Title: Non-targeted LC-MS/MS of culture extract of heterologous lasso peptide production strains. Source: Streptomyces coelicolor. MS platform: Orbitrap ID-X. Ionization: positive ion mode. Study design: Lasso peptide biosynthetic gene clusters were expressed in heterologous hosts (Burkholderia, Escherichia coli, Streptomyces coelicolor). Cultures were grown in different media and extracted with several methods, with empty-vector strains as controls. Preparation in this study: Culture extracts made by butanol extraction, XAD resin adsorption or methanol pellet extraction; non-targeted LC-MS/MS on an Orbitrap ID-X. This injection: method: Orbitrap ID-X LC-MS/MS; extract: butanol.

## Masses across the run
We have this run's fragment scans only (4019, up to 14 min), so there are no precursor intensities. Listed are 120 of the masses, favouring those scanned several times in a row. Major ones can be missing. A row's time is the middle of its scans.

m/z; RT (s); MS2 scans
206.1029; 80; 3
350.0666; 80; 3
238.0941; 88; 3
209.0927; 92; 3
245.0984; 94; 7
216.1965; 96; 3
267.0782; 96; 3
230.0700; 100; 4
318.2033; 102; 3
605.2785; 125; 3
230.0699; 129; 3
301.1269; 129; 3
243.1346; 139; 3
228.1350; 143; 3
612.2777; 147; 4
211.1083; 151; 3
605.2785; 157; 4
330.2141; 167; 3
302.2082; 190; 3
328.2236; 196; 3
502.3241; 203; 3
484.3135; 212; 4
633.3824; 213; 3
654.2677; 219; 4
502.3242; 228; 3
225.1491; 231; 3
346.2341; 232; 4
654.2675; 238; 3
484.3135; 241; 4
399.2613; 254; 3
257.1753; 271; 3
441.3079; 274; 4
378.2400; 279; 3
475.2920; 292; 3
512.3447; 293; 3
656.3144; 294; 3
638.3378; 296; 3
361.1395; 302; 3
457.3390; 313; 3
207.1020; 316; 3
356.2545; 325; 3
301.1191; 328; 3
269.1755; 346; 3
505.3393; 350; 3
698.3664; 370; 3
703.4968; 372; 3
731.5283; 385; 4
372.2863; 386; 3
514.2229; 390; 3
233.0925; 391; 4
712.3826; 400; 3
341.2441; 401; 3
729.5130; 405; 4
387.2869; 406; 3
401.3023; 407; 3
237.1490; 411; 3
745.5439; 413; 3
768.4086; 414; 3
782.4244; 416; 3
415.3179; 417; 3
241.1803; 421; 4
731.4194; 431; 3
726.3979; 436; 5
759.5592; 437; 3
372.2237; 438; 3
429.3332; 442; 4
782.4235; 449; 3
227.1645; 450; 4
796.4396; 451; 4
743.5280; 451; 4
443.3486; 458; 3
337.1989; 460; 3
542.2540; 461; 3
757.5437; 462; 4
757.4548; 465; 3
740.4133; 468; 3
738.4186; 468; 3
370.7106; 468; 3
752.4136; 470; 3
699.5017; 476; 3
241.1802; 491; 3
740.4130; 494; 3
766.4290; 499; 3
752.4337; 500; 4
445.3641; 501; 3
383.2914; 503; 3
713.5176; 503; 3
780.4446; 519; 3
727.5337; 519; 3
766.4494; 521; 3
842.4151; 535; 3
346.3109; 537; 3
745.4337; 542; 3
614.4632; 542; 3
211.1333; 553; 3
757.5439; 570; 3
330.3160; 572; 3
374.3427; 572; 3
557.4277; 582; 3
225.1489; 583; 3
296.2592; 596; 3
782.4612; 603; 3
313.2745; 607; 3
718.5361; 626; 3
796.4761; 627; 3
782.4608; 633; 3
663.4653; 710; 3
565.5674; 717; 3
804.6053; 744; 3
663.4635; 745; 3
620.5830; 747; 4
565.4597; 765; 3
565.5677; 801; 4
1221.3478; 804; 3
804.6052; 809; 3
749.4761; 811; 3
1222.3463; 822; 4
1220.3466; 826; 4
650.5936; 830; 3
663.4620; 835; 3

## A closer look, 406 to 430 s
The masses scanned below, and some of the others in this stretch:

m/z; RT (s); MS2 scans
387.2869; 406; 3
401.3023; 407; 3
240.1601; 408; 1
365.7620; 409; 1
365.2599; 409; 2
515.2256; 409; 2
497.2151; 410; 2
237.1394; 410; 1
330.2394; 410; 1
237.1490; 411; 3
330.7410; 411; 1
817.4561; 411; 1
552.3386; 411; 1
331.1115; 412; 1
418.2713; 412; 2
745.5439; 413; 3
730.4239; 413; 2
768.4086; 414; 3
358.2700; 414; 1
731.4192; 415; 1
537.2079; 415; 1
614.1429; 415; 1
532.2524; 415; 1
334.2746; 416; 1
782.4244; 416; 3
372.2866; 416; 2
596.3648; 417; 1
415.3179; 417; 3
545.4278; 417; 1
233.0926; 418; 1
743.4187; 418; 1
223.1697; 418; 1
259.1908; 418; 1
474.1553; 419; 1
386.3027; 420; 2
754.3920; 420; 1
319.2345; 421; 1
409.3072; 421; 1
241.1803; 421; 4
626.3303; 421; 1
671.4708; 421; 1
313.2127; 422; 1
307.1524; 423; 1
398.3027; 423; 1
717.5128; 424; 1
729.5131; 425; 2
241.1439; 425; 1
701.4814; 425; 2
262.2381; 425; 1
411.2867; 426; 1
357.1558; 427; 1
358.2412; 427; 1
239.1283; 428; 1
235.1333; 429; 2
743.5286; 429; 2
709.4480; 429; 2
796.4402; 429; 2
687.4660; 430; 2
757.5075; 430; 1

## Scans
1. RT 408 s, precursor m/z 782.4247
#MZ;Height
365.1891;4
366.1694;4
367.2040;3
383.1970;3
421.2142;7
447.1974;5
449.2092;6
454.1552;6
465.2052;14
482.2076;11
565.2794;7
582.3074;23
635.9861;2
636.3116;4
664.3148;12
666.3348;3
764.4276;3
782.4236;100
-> No confident formula. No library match.

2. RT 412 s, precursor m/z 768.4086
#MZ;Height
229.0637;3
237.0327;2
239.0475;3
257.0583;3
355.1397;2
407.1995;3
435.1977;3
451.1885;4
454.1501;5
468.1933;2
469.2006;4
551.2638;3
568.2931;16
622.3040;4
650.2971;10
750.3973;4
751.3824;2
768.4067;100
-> Precursor loses NH3 to 751.3824, H2O to 750.3973. No confident formula. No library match.

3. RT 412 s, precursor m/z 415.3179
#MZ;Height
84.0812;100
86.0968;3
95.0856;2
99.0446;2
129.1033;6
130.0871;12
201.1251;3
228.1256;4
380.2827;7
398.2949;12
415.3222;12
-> Likely formula C22H42N2O5 ([M+H]+, ion C22H43N2O5+). Estimated probability 0.89. Likely class: Carboxylic acids and derivatives.
Peaks:
84.0812: C5H10N+
129.1033: C6H13N2O+
130.0871: C6H12NO2+

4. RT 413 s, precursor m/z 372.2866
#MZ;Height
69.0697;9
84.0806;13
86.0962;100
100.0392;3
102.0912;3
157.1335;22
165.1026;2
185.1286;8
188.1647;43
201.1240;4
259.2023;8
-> Likely formula C19H37N3O4 ([M+H]+, ion C19H38N3O4+). Estimated probability 0.97. Likely class: Polypeptides.
Peaks:
69.0697: C5H9+
84.0806: C5H10N+
86.0962: C5H12N+
157.1335: C8H17N2O+
185.1286: C9H17N2O2+ (C10H21NO2 lost)
188.1647: C10H22NO2+ (C9H16N2O2 lost)
201.1240: C9H17N2O3+ (C10H21NO lost)
259.2023: C13H27N2O3+ (C6H11NO lost)

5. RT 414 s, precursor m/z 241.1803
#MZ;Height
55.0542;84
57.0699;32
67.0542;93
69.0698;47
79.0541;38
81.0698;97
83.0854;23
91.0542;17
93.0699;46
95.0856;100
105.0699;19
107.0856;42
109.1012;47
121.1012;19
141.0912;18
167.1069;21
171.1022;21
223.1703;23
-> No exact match. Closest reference: 12-Hydroxy lauric acid, O=C(O)CCCCCCCCCCCO ([M+H-H2O]+ 199.1693), shifted by +42.0106 (+C2H2O). Ion formula C14H25O3+. The link is tentative.
Peaks:
55.0542: C4H7+ (C10H18O3 lost)
57.0699: C4H9+ (C10H16O3 lost)
67.0542: C5H7+ (C9H18O3 lost)
69.0698: C5H9+ (C9H16O3 lost)
79.0541: C6H7+ (C8H18O3 lost)
81.0698: C6H9+ (C8H16O3 lost)
83.0854: C6H11+ (C8H14O3 lost)
91.0542: C7H7+
93.0699: C7H9+ (C7H16O3 lost)
95.0856: C7H11+ (C7H14O3 lost)
105.0699: C8H9+
107.0856: C8H11+ (C6H14O3 lost)
109.1012: C8H13+ (C6H12O3 lost)
121.1012: C9H13+ (C5H12O3 lost)
141.0912: C8H13O2+ (C6H12O lost)
167.1069: C10H15O2+ (C4H10O lost)
171.1022: C9H15O3+ (C5H10 lost)
223.1703: C14H23O2+ (H2O lost)

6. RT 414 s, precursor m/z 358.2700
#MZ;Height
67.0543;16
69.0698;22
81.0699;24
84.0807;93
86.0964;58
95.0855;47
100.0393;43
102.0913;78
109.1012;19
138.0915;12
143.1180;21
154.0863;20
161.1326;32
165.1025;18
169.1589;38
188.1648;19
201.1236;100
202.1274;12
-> Fragments with one fitting formula: 169.1589 C11H21O+, 161.1326 C12H17+, 154.0863 C8H12NO2+, 143.1180 C7H15N2O+, 138.0915 C8H12NO+, 109.1012 C8H13+, 102.0913 C5H12NO+, 100.0393 C4H6NO2+, 95.0855 C7H11+, 86.0964 C5H12N+, 84.0807 C5H10N+, 81.0699 C6H9+, 69.0698 C5H9+, 67.0543 C5H7+. Ranked ion formulas (unconfirmed): C18H36N3O4+, score 0.37. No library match.

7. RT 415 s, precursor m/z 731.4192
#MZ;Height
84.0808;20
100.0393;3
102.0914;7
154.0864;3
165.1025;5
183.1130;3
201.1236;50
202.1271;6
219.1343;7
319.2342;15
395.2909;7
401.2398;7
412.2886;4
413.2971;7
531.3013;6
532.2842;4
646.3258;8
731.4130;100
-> Fragments with one fitting formula: 165.1025 C9H13N2O+, 154.0864 C8H12NO2+, 102.0914 C5H12NO+, 100.0393 C4H6NO2+, 84.0808 C5H10N+. No confident formula. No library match.

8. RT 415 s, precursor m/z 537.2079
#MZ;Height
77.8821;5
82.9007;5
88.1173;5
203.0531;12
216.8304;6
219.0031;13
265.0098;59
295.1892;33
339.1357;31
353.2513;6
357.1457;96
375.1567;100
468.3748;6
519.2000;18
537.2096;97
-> No confident formula. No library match.

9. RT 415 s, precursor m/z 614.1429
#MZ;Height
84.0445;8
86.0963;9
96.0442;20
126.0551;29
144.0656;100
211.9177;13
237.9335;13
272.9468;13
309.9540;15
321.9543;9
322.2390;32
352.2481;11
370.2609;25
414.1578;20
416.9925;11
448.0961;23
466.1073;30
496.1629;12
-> Fragments with one fitting formula: 144.0656 C6H10NO3+, 126.0551 C6H8NO2+, 96.0442 C5H6NO+, 86.0963 C5H12N+, 84.0445 C4H6NO+. No confident formula. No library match.

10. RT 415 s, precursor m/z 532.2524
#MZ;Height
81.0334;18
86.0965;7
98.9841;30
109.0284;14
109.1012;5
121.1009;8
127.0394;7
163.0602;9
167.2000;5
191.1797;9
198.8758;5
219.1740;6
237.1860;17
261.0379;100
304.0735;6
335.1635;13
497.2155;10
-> Precursor loses H2O + NH3 to 497.2155. Ranked ion formulas (unconfirmed): C26H39NNaO9+, score 0.52. If right, neutral C26H39NO9, [M+Na]+. If C26H39NNaO9+: fragments: 261.0379 C11H10NaO6+, 237.1860 C15H25O2+, 219.1740 C15H23O+, 191.1797 C14H23+, 163.0602 C6H11O5+, 127.0394 C6H7O3+, 121.1009 C9H13+, 109.1012 C8H13+, 109.0284 C6H5O2+, 86.0965 C5H12N+, 81.0334 C5H5O+. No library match.

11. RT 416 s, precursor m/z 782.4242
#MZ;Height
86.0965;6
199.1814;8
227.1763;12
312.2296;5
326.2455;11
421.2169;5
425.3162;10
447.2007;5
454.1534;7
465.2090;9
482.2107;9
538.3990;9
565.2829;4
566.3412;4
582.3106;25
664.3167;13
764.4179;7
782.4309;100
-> Fragments with one fitting formula: 86.0965 C5H12N+. No confident formula. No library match.

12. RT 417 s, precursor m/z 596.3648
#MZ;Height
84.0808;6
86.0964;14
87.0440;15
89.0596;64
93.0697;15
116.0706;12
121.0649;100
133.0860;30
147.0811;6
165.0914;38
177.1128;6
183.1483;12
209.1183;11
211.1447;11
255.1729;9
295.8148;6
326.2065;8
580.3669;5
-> Likely OCCOCCOCCOCCOCCOCCOCCOCCOCCOCCOCCOc1ccccc1 (C28H50O12, [M+NH4]+). Estimated probability 0.74. Likely class: Phenol ethers.
Peaks:
87.0440: C4H7O2+
89.0596: C4H9O2+ from *CCOCCO
93.0697: C7H9+
121.0649: C8H9O+ from *CCOc1ccccc1
133.0860: C6H13O3+ from *CCOCCOCCO
147.0811: C10H11O+
165.0914: C10H13O2+ from *CCOCCOc1ccccc1
177.1128: C8H17O4+ from *CCOCCOCCOCCO
209.1183: C12H17O3+ from *CCOCCOCCOc1ccccc1
Structure candidates for C28H50O12 [M+NH4]+, most likely first:
0.74 OCCOCCOCCOCCOCCOCCOCCOCCOCCOCCOCCOc1ccccc1
0.26 something else

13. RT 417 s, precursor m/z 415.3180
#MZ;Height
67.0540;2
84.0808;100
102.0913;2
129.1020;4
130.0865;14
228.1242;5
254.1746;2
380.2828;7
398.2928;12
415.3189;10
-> Likely formula C22H42N2O5 ([M+H]+, ion C22H43N2O5+). Estimated probability 0.89.
Peaks:
84.0808: C5H10N+
130.0865: C6H12NO2+
415.3189: C22H43N2O5+ (precursor)

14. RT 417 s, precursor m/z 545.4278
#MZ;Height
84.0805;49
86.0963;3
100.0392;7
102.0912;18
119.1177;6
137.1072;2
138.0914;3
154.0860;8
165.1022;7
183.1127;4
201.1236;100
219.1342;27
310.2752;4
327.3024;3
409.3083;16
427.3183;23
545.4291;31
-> Fragments with one fitting formula: 165.1022 C9H13N2O+, 154.0860 C8H12NO2+, 119.1177 C5H15N2O+, 102.0912 C5H12NO+, 100.0392 C4H6NO2+, 84.0805 C5H10N+. Ranked ion formulas (unconfirmed): C28H57N4O6+, score 0.31. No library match.

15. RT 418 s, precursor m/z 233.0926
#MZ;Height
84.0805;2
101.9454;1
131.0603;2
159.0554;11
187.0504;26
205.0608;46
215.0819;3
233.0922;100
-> [M+H]+ of nalidixic acid (C12H12N2O3); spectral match. c1c(C(=O)O)c(=O)c2ccc(C)nc2n1CC. Compound class: Organoheterocyclic compounds / Diazanaphthalenes.
Peaks:
131.0603: C8H7N2+ (C4H6O3 lost)
159.0554: C9H7N2O+ (C3H6O2 lost)
187.0504: C10H7N2O2+ (C2H6O lost)
205.0608: C10H9N2O3+ (C2H4 lost)
215.0819: C12H11N2O2+ (H2O lost)
233.0922: C12H13N2O3+ (precursor)

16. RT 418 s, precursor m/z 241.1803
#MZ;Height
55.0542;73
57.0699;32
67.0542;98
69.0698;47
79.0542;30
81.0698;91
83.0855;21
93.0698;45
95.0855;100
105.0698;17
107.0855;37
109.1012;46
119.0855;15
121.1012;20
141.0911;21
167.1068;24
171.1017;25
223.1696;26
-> Level 3: related to the [M+H-H2O]+ ion of 12-Hydroxy lauric acid, O=C(O)CCCCCCCCCCCO, with +C2H2O (+42.0106 Da). That gives C14H25O3+. Treat the relationship as a lead only.
Peaks:
55.0542: C4H7+ (C10H18O3 lost)
57.0699: C4H9+ (C10H16O3 lost)
67.0542: C5H7+ (C9H18O3 lost)
69.0698: C5H9+ (C9H16O3 lost)
79.0542: C6H7+ (C8H18O3 lost)
81.0698: C6H9+ (C8H16O3 lost)
83.0855: C6H11+ (C8H14O3 lost)
93.0698: C7H9+ (C7H16O3 lost)
95.0855: C7H11+ (C7H14O3 lost)
105.0698: C8H9+
107.0855: C8H11+ (C6H14O3 lost)
109.1012: C8H13+ (C6H12O3 lost)
121.1012: C9H13+ (C5H12O3 lost)
141.0911: C8H13O2+ (C6H12O lost)
167.1068: C10H15O2+ (C4H10O lost)
171.1017: C9H15O3+ (C5H10 lost)
223.1696: C14H23O2+ (H2O lost)

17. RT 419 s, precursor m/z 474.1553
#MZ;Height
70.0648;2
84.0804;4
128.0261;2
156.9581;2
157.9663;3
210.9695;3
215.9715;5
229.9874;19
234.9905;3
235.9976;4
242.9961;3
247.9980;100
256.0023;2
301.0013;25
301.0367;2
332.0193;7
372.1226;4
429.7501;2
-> Ranked ion formulas (unconfirmed): C16H36ClNNaO7P2+, score 0.52; C19H28N3O9S+, score 0.40. If right, neutral C16H36ClNO7P2, [M+Na]+. If C16H36ClNNaO7P2+: peaks explained: 372.1226 C12H30ClNNaO4P2+, 332.0193 C7H18ClNNaO6P2+, 247.9980 C3H14ClNNaO4P2+, 229.9874 C3H12ClNNaO3P2+, 215.9715 C2H10ClNNaO3P2+. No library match.

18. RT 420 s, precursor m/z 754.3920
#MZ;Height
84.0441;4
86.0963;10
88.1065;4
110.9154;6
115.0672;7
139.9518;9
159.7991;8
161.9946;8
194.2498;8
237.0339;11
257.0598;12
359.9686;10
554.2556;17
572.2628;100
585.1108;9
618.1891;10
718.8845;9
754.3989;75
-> Fragments with one fitting formula: 86.0963 C5H12N+. Ranked ion formulas (unconfirmed): C36H62NNaO12P+, score 0.15. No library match.

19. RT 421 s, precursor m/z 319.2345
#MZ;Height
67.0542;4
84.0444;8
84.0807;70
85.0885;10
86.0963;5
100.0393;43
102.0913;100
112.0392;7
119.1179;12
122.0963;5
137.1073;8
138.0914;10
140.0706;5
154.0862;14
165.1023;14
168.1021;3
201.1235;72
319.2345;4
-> Likely formula C14H30N4O4 ([M+H]+, ion C14H31N4O4+). Estimated probability 0.93.
Peaks:
67.0542: C5H7+
84.0444: C4H6NO+
84.0807: C5H10N+
86.0963: C5H12N+
100.0393: C4H6NO2+
102.0913: C5H12NO+
112.0392: C5H6NO2+
119.1179: C5H15N2O+
122.0963: C8H12N+
137.1073: C8H13N2+
138.0914: C8H12NO+
140.0706: C7H10NO2+
154.0862: C8H12NO2+
165.1023: C9H13N2O+
201.1235: C9H17N2O3+ (C5H14N2O lost)
319.2345: C14H31N4O4+ (precursor)
Structure candidates for C14H30N4O4 [M+H]+, most likely first:
0.17 NCCCCCN(O)C(=O)CCC(=O)NCCCCCNO (in silico)
0.04 NCCCCCN(O)C(=O)CCC(=O)N(O)CCCCCN (in silico)
0.79 something else

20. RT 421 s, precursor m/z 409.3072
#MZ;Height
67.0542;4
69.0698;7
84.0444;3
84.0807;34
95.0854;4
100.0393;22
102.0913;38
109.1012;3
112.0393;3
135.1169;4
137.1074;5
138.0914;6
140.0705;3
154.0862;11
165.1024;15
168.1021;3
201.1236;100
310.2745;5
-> Ion formula probably C23H41N2O4+. Estimated probability 0.58.
Peaks:
69.0698: C5H9+
84.0807: C5H10N+
100.0393: C4H6NO2+
102.0913: C5H12NO+
137.1074: C8H13N2+
138.0914: C8H12NO+
154.0862: C8H12NO2+
165.1024: C9H13N2O+
201.1236: C9H17N2O3+
310.2745: C19H36NO2+ (C4H5NO2 lost)

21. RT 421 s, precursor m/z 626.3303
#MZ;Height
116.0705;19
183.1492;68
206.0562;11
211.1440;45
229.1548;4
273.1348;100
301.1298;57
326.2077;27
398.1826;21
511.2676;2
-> Likely formula C31H43N7O7 ([M+H]+, ion C31H44N7O7+). Estimated probability 0.81.
Peaks:
116.0705: C5H10NO2+
183.1492: C10H19N2O+
206.0562: C9H8N3O3+
211.1440: C11H19N2O2+
229.1548: C11H21N2O3+
273.1348: C14H17N4O2+
301.1298: C15H17N4O3+
398.1826: C20H24N5O4+

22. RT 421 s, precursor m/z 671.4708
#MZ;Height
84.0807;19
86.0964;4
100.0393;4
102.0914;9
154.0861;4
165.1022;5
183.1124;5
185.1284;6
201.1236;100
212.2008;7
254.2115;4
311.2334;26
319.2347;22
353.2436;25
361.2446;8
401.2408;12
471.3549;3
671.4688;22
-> Fragments with one fitting formula: 102.0914 C5H12NO+, 84.0807 C5H10N+. No confident formula. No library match.

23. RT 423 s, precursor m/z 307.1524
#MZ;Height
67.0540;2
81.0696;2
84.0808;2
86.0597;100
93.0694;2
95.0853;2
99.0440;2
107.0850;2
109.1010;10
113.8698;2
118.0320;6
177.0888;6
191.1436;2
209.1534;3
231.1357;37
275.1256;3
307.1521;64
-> Composition C15H24NaO5+; not identified further. A better scan would help confirm this.

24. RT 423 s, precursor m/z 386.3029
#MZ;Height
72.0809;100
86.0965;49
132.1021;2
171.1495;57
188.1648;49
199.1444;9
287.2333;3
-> Likely formula C20H39N3O4 ([M+H]+, ion C20H40N3O4+). Estimated probability 0.94. Likely class: Polypeptides.
Peaks:
72.0809: C4H10N+
86.0965: C5H12N+
171.1495: C9H19N2O+
188.1648: C10H22NO2+ (C10H18N2O2 lost)
199.1444: C10H19N2O2+ (C10H21NO2 lost)

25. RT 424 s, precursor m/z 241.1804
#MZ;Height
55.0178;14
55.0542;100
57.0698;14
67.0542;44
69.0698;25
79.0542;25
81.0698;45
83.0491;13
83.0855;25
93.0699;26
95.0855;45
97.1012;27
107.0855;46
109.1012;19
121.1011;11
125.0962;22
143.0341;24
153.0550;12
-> Level 3: related to the [M+H-H2O]+ ion of 12-Hydroxy lauric acid, O=C(O)CCCCCCCCCCCO, with +C2H2O (+42.0106 Da). Ion formula C14H25O3+. The link is tentative.
Peaks:
55.0178: C3H3O+ (C11H22O2 lost)
55.0542: C4H7+ (C10H18O3 lost)
57.0698: C4H9+ (C10H16O3 lost)
67.0542: C5H7+ (C9H18O3 lost)
69.0698: C5H9+ (C9H16O3 lost)
79.0542: C6H7+ (C8H18O3 lost)
81.0698: C6H9+ (C8H16O3 lost)
83.0491: C5H7O+ (C9H18O2 lost)
83.0855: C6H11+ (C8H14O3 lost)
93.0699: C7H9+ (C7H16O3 lost)
95.0855: C7H11+ (C7H14O3 lost)
97.1012: C7H13+ (C7H12O3 lost)
107.0855: C8H11+ (C6H14O3 lost)
109.1012: C8H13+ (C6H12O3 lost)
121.1011: C9H13+ (C5H12O3 lost)
125.0962: C8H13O+ (C6H12O2 lost)

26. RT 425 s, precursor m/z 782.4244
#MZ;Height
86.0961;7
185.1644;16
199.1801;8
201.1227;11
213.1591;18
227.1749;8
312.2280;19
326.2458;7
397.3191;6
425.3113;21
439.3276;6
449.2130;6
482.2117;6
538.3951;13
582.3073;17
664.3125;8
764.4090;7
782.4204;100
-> Fragments with one fitting formula: 86.0961 C5H12N+. No confident formula. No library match.

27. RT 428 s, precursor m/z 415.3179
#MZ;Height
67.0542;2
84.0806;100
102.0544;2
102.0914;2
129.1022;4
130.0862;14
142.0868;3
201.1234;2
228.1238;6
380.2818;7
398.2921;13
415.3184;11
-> Likely formula C22H42N2O5 ([M+H]+, ion C22H43N2O5+). Estimated probability 0.89. Likely class: Carboxylic acids and derivatives.
Peaks:
84.0806: C5H10N+
129.1022: C6H13N2O+
130.0862: C6H12NO2+
228.1238: C11H18NO4+ (C11H25NO lost)
415.3184: C22H43N2O5+ (precursor)

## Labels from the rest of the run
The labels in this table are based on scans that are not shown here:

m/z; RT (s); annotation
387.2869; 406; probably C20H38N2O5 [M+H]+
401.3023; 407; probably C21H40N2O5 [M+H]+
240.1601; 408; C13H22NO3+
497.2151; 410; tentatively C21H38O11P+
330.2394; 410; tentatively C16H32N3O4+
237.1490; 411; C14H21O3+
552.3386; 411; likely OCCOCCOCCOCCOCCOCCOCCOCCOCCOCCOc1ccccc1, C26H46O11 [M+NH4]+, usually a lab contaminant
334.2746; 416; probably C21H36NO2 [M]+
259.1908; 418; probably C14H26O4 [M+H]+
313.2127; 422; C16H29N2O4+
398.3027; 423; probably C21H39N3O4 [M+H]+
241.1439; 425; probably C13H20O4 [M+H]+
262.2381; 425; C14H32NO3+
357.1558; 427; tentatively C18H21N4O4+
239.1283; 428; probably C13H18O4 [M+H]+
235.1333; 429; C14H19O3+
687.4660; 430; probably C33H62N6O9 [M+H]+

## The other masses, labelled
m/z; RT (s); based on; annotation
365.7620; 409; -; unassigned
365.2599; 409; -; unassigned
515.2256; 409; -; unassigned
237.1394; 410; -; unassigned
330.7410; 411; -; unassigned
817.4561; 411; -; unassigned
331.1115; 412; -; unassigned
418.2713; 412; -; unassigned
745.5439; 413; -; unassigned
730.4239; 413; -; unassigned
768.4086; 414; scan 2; unassigned
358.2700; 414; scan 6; unassigned
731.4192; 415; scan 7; unassigned
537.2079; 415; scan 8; unassigned
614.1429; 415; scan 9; unassigned
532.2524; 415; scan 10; unassigned
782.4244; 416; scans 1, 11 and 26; unassigned
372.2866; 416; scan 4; probably C19H37N3O4 [M+H]+
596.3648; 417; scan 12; likely OCCOCCOCCOCCOCCOCCOCCOCCOCCOCCOCCOc1ccccc1, C28H50O12 [M+NH4]+, usually a lab contaminant
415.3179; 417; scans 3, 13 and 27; probably C22H42N2O5 [M+H]+
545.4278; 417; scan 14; unassigned
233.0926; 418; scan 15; putatively nalidixic acid, C12H12N2O3 [M+H]+
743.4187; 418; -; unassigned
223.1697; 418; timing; probably [M+H-2H2O]+ of the molecule that gives 259.1908 (C14H26O4)
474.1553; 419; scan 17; unassigned
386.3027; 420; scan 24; probably C20H39N3O4 [M+H]+
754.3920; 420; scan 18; unassigned
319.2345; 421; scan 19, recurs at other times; probably C14H30N4O4 [M+H]+ (perhaps background, or a peak's tail)
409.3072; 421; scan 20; tentatively C23H41N2O4+
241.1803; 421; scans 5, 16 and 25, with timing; probably [M+H-H2O]+ of the molecule that gives 259.1908 (C14H26O4)
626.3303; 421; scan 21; probably C31H43N7O7 [M+H]+
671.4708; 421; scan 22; unassigned
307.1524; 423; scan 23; probably C15H24NaO5+
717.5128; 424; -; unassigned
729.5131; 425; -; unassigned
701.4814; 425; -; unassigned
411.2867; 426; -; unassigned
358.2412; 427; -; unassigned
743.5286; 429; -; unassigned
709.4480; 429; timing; probably [M+Na]+ of the molecule that gives 687.4660 (C33H62N6O9)
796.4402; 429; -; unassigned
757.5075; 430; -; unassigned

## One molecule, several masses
- At 418 s, 3 masses probably come from one molecule, C14H26O4: 259.1908 [M+H]+, 241.1803 [M+H-H2O]+ and 223.1697 [M+H-2H2O]+.
- At 430 s, 2 masses probably come from one molecule, C33H62N6O9: 687.4660 [M+H]+ and 709.4480 [M+Na]+.